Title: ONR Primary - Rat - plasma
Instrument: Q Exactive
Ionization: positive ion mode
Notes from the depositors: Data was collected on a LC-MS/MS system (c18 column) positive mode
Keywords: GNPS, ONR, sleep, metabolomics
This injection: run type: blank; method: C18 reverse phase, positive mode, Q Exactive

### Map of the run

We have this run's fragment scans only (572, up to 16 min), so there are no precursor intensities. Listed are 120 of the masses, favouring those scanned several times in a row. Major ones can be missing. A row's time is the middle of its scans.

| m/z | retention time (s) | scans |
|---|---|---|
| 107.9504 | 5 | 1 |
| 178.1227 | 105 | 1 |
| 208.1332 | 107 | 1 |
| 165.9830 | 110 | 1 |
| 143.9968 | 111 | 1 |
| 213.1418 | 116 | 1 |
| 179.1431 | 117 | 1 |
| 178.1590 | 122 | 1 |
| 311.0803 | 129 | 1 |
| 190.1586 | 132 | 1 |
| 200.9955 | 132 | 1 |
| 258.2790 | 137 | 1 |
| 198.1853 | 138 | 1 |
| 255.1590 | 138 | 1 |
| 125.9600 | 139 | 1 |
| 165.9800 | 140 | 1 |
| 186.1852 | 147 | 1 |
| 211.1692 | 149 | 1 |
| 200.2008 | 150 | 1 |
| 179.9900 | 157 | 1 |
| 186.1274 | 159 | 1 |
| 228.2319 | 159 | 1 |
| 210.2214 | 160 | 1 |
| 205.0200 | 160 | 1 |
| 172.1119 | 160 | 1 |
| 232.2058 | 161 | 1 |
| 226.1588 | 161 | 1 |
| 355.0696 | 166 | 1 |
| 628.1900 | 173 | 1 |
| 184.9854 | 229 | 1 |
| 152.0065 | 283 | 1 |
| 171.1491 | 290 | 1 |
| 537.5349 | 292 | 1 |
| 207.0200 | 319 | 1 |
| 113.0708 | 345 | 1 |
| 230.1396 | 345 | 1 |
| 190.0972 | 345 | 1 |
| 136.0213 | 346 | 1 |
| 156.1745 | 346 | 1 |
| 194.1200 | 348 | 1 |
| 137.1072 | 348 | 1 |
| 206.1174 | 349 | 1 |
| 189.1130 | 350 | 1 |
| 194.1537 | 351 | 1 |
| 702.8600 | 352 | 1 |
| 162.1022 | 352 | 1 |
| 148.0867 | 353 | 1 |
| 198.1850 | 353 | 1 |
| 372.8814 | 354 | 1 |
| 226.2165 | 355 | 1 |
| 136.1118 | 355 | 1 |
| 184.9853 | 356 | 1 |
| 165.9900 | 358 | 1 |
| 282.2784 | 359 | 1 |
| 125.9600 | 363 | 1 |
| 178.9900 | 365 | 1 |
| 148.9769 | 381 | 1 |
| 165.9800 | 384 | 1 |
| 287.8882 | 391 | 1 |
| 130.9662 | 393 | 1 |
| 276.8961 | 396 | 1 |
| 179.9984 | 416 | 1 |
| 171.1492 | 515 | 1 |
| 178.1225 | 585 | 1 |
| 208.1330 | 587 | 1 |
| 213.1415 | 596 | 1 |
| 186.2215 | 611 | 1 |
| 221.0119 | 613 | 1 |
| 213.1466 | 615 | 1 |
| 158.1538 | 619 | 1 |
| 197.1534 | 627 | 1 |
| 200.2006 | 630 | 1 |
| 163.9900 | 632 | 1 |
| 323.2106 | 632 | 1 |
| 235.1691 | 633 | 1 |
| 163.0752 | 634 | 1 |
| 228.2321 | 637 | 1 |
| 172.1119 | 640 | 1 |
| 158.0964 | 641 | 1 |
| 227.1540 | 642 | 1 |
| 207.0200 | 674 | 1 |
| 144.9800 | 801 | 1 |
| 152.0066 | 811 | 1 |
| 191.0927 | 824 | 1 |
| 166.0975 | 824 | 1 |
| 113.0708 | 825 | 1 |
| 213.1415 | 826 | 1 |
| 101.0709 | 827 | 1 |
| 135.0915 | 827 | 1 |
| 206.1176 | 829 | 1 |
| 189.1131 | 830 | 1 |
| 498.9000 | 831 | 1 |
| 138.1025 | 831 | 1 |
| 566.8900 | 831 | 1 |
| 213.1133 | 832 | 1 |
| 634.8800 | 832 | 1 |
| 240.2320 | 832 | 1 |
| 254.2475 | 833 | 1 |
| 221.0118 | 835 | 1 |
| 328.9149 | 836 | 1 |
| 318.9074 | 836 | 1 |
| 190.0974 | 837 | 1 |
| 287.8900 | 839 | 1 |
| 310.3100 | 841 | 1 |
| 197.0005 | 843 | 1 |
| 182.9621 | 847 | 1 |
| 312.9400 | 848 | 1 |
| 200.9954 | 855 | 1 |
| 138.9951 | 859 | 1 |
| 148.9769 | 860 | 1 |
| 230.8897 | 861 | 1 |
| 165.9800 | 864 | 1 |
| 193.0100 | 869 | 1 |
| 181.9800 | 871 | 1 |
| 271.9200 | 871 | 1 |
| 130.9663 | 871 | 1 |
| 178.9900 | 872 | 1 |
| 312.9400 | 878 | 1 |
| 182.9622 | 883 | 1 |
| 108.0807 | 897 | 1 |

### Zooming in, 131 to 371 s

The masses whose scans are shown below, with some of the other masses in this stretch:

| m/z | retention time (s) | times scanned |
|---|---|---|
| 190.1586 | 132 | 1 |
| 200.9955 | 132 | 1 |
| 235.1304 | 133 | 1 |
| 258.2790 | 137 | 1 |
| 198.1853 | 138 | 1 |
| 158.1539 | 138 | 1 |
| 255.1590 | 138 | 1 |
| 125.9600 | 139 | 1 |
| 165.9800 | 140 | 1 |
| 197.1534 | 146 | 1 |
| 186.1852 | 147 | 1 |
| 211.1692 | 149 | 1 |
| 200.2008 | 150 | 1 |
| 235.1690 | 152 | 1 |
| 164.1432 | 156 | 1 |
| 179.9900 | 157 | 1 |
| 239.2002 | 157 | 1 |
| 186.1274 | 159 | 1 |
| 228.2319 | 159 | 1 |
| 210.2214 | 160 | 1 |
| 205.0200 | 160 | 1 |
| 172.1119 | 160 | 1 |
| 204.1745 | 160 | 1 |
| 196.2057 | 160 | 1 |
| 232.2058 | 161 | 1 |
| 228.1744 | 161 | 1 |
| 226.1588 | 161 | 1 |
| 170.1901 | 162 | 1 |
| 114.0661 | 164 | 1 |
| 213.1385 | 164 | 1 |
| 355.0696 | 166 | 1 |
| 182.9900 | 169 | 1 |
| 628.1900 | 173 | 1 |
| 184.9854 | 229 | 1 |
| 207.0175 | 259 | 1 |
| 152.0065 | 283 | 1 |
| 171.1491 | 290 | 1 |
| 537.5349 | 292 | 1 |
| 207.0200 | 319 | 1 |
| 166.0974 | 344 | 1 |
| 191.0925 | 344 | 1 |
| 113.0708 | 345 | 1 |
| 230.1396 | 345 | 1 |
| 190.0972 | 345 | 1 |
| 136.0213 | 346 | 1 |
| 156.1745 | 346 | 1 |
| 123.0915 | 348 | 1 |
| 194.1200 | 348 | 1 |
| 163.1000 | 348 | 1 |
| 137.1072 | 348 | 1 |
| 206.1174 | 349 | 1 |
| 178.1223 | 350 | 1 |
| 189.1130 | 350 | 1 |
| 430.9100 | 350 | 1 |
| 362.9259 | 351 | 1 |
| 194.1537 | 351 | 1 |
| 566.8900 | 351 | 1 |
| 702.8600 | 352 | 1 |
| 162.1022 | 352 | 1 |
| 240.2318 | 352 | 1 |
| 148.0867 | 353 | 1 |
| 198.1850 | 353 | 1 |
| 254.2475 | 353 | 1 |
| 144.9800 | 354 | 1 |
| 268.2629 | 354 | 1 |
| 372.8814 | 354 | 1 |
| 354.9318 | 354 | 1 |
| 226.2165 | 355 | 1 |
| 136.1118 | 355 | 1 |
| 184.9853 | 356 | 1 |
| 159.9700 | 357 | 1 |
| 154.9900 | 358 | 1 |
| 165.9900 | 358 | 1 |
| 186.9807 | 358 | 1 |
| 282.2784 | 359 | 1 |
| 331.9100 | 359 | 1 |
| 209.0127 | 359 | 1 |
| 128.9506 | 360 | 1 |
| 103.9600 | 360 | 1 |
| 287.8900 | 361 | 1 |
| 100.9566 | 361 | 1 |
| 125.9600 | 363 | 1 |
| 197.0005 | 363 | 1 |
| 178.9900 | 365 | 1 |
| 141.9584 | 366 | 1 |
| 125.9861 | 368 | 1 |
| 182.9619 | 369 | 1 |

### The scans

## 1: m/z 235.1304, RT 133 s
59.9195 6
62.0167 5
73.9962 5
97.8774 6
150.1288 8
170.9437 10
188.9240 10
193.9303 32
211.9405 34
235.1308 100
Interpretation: Best ion formula, uncertain: C12H20NaO3+. This ion alone may not settle the call.

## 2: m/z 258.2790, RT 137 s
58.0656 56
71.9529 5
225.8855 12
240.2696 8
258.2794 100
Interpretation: Ion formula C16H36NO+; adduct and structure open.
Peaks: 58.0656 C3H8N+; 258.2794 precursor

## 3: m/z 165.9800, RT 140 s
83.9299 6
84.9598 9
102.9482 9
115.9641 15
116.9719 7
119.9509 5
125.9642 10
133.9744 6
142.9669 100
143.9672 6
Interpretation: Reads as inorganic or metal-containing ion.

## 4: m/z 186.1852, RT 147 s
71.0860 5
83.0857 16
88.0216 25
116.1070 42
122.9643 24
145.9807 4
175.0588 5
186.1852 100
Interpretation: C11H24NO+; most likely C11H23NO as [M+H]+. No structure assigned.
Possible structures for C11H23NO [M+H]+ (probability): CCC(C)CNC(=O)C(C)C(C)C (in silico): 12%; N-[(2S)-2-methylbutyl]hexanamide, CCCCCC(=O)NCC(C)CC: 8%; 3-methyl-N-(2-methylbutyl)pentanamide, CCC(C)CNC(=O)CC(C)CC: 8%; N-pentylhexanamide, CCCCCNC(=O)CCCCC: 7%; something else: 65%
Peaks: 71.0860 C5H11+; 83.0857 C6H11+; 116.1070 C6H14NO+; 186.1852 precursor

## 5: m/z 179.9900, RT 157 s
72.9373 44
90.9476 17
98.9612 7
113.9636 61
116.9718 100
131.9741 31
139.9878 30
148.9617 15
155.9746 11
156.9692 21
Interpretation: Reads as inorganic or metal-containing ion.

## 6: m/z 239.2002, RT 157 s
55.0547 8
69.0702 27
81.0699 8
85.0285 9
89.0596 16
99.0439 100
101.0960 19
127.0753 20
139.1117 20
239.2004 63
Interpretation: Ion formula C15H27O2+; adduct and structure open.
Peaks: 55.0547 C4H7+; 69.0702 C5H9+; 81.0699 C6H9+; 85.0285 C4H5O2+; 99.0439 C5H7O2+; 101.0960 C6H13O+; 127.0753 C7H11O2+; 139.1117 C9H15O+; 239.2004 precursor

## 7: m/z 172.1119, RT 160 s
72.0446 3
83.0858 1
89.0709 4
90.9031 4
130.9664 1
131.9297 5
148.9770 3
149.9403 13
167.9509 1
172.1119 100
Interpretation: No confident match or formula.

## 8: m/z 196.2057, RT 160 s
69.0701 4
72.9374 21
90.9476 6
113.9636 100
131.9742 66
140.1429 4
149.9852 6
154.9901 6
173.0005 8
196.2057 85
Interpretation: Reads as inorganic or metal-containing ion.

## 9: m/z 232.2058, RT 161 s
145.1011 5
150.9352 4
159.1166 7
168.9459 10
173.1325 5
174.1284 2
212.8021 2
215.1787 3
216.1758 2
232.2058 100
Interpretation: Best ion formula, uncertain: C16H26N+.
Peaks: 145.1011 C11H13+; 159.1166 C12H15+; 173.1325 C13H17+; 174.1284 C12H16N+; 215.1787 C16H23+; 232.2058 precursor

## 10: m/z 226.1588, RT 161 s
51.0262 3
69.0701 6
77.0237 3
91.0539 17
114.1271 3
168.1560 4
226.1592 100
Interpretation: Ion formula C16H20N+; adduct and structure open.
Peaks: 69.0701 C5H9+; 91.0539 C7H7+; 226.1592 precursor

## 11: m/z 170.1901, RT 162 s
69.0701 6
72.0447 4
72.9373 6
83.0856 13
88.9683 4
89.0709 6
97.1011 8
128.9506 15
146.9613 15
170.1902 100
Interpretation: Ion formula C11H24N+; adduct and structure open.

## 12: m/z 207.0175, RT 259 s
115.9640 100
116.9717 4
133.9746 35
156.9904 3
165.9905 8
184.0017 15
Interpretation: Reads as inorganic or metal-containing ion.

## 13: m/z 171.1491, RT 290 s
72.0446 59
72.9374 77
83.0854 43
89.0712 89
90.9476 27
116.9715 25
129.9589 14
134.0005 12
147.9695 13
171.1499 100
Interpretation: [M+H]+ of C9H18N2O; best candidate, uncertain: 3-Cyclohexyl-1,1-dimethylurea, CN(C)C(=O)NC1CCCCC1.

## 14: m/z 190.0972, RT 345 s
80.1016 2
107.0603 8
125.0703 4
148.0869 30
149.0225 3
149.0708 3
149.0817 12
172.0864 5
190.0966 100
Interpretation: C10H12N3O+; most likely C10H11N3O as [M+H]+. No structure assigned.
Peaks: 107.0603 C6H7N2+; 125.0703 C6H9N2O+; 148.0869 C8H10N3+; 149.0708 C8H9N2O+; 172.0864 C10H10N3+; 190.0966 precursor

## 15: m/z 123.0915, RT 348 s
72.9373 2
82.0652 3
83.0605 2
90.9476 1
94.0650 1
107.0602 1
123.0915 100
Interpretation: Ion formula C7H11N2+; adduct and structure open.
Peaks: 82.0652 C5H8N+; 83.0605 C4H7N2+; 94.0650 C6H8N+; 107.0602 C6H7N2+; 123.0915 precursor

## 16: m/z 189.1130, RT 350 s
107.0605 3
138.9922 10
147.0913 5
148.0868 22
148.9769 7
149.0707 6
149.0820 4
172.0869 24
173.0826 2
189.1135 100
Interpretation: Ion formula C10H13N4+; adduct and structure open.
Peaks: 107.0605 C6H7N2+; 147.0913 C9H11N2+; 148.0868 C8H10N3+; 149.0820 C7H9N4+; 172.0869 C10H10N3+; 173.0826 C9H9N4+; 189.1135 precursor

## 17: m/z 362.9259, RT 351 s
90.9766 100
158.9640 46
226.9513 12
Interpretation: Reads as salt cluster ion.

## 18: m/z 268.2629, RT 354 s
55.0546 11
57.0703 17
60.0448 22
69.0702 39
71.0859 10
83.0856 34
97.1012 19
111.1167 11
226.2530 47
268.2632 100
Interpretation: Best ion formula, uncertain: C17H34NO+.
Peaks: 55.0546 C4H7+; 57.0703 C4H9+; 60.0448 C2H6NO+; 69.0702 C5H9+; 71.0859 C5H11+; 83.0856 C6H11+; 97.1012 C7H13+; 111.1167 C8H15+; 226.2530 C15H32N+; 268.2632 precursor

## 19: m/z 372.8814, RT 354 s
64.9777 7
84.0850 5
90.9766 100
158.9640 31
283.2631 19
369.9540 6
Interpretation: Reads as inorganic or metal-containing ion.

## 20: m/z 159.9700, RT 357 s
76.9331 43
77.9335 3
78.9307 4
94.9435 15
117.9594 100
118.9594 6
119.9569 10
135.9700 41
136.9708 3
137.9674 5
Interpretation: Reads as inorganic or metal-containing ion.

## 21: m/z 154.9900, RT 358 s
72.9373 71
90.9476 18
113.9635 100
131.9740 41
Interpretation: Reads as inorganic or metal-containing ion.

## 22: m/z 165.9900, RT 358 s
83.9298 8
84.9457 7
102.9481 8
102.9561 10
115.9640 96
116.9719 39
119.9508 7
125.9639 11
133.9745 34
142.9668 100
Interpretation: Reads as inorganic or metal-containing ion.

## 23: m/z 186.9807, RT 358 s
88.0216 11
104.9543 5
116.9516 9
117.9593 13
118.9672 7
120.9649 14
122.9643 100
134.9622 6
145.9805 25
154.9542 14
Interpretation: Reads as inorganic or metal-containing ion.

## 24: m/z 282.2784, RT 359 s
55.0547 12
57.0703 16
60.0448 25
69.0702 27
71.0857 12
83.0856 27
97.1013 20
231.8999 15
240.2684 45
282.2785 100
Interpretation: Ion formula C18H36NO+; adduct and structure open.
Possible structures (probability): N-[(E)-hexadec-2-enyl]acetamide, CCCCCCCCCCCCCC=CCNC(C)=O as [M+H]+: 32%; N-[(2S,3R)-3-hydroxyhexadecan-2-yl]acetamide, CCCCCCCCCCCCCC(O)C(C)NC(C)=O as [M+H-H2O]+: 8%; something else: 60%
Peaks: 55.0547 C4H7+; 57.0703 C4H9+; 60.0448 C2H6NO+; 69.0702 C5H9+; 71.0857 C5H11+; 83.0856 C6H11+; 97.1013 C7H13+; 240.2684 C16H34N+; 282.2785 precursor

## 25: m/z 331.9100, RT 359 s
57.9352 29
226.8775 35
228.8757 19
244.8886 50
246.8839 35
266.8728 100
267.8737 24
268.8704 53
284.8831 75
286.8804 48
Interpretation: Reads as inorganic or metal-containing ion.

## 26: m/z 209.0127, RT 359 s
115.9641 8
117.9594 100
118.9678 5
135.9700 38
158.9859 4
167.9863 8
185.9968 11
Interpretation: Reads as inorganic or metal-containing ion.

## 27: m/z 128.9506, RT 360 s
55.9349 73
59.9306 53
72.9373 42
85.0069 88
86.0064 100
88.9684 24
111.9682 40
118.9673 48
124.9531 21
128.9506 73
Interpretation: Reads as inorganic or metal-containing ion.

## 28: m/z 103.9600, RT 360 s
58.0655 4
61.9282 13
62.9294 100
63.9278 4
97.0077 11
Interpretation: Reads as inorganic or metal-containing ion.

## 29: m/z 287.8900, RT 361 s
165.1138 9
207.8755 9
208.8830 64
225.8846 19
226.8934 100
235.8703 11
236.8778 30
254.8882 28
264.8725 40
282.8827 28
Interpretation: Reads as inorganic or metal-containing ion.

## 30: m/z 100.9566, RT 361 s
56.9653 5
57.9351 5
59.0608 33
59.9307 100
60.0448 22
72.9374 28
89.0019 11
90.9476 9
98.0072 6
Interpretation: Reads as inorganic or metal-containing ion.

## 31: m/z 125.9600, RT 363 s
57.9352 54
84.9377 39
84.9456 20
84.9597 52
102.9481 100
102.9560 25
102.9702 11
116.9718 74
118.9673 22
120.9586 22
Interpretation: Reads as inorganic or metal-containing ion.

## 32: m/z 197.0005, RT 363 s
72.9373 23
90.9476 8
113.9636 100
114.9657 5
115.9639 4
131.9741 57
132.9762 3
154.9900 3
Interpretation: Reads as inorganic or metal-containing ion.

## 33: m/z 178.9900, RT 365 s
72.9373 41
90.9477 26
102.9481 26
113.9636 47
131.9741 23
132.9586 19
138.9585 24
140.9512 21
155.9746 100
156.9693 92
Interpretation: Reads as inorganic or metal-containing ion.

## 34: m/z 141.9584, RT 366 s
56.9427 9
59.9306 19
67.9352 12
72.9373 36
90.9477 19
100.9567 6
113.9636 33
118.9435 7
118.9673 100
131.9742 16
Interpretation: Reads as inorganic or metal-containing ion.

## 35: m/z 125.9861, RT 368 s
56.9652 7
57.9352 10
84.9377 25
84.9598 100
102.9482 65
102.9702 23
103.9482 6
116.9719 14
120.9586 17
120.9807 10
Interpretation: Reads as inorganic or metal-containing ion.

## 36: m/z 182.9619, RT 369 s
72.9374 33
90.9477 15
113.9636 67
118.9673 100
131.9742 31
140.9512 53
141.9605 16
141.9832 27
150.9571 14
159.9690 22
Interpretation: Reads as inorganic or metal-containing ion.

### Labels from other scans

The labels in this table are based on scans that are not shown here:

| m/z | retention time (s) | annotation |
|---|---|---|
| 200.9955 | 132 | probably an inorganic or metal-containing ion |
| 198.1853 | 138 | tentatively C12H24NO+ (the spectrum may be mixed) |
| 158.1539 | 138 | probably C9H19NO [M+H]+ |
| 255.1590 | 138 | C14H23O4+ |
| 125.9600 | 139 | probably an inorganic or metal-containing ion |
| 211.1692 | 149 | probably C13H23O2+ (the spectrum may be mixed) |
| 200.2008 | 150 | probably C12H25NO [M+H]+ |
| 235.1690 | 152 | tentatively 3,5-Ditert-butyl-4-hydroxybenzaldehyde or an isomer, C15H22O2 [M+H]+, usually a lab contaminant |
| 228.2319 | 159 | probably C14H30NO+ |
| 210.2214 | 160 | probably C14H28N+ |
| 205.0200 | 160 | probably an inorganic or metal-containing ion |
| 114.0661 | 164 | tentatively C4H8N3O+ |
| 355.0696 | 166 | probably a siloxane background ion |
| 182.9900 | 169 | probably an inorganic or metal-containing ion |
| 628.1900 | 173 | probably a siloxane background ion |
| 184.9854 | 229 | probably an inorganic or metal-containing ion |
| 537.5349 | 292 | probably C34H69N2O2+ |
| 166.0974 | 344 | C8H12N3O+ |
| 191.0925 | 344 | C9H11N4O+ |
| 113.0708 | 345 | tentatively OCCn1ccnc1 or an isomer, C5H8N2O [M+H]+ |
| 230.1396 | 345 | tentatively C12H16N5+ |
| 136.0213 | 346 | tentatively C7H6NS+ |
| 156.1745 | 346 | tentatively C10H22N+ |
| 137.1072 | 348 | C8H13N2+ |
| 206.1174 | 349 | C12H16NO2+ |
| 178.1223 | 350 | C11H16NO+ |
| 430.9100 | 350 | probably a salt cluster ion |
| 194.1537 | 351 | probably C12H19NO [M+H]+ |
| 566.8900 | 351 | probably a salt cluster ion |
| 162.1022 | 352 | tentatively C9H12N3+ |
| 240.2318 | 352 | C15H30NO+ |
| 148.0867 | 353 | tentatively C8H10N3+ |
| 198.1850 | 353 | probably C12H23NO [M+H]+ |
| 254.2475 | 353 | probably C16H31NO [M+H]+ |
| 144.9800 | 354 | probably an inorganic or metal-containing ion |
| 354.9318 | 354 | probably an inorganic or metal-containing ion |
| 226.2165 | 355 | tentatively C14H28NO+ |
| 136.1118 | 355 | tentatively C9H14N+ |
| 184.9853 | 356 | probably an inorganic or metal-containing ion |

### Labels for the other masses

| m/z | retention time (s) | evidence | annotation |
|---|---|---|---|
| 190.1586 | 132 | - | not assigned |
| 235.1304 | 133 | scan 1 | tentatively C12H20NaO3+ |
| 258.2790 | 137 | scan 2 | C16H36NO+ |
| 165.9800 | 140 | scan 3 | probably an inorganic or metal-containing ion |
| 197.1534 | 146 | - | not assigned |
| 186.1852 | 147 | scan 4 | probably C11H23NO [M+H]+ |
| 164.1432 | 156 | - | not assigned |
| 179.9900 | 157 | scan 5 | probably an inorganic or metal-containing ion |
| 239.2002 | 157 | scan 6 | C15H27O2+ |
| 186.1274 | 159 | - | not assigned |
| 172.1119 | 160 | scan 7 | not assigned |
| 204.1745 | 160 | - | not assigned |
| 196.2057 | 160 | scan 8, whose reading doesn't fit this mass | not assigned |
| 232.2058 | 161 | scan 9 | tentatively C16H26N+ |
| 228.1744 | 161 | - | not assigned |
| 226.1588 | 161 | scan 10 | C16H20N+ |
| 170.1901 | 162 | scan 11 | probably C11H24N+ |
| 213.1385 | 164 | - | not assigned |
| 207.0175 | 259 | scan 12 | probably an inorganic or metal-containing ion |
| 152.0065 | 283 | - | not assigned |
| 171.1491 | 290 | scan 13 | tentatively 3-Cyclohexyl-1,1-dimethylurea, C9H18N2O [M+H]+ |
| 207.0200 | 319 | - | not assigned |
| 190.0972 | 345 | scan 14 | probably C10H11N3O [M+H]+ |
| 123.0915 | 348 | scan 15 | C7H11N2+ |
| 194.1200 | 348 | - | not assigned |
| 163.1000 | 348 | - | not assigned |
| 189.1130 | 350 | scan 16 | C10H13N4+ |
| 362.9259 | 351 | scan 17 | probably a salt cluster ion |
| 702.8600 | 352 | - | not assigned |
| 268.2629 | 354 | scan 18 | tentatively C17H34NO+ |
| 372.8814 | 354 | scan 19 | probably an inorganic or metal-containing ion |
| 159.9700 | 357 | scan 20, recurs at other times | probably an inorganic or metal-containing ion (perhaps background, or a peak's tail) |
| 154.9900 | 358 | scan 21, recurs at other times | probably an inorganic or metal-containing ion (perhaps background, or a peak's tail) |
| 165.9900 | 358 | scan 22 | probably an inorganic or metal-containing ion |
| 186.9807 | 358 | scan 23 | probably an inorganic or metal-containing ion |
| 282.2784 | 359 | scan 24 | C18H36NO+ |
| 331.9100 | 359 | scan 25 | probably an inorganic or metal-containing ion |
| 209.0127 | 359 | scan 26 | probably an inorganic or metal-containing ion |
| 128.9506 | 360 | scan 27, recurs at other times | probably an inorganic or metal-containing ion (perhaps background, or a peak's tail) |
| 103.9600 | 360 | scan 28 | probably an inorganic or metal-containing ion |
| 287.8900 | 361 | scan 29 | probably an inorganic or metal-containing ion |
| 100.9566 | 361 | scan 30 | probably an inorganic or metal-containing ion |
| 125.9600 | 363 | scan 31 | probably an inorganic or metal-containing ion |
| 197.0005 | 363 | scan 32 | probably an inorganic or metal-containing ion |
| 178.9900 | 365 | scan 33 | probably an inorganic or metal-containing ion |
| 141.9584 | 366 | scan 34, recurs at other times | probably an inorganic or metal-containing ion (perhaps background, or a peak's tail) |
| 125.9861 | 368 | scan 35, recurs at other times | probably an inorganic or metal-containing ion (perhaps background, or a peak's tail) |
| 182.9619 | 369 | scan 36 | probably an inorganic or metal-containing ion |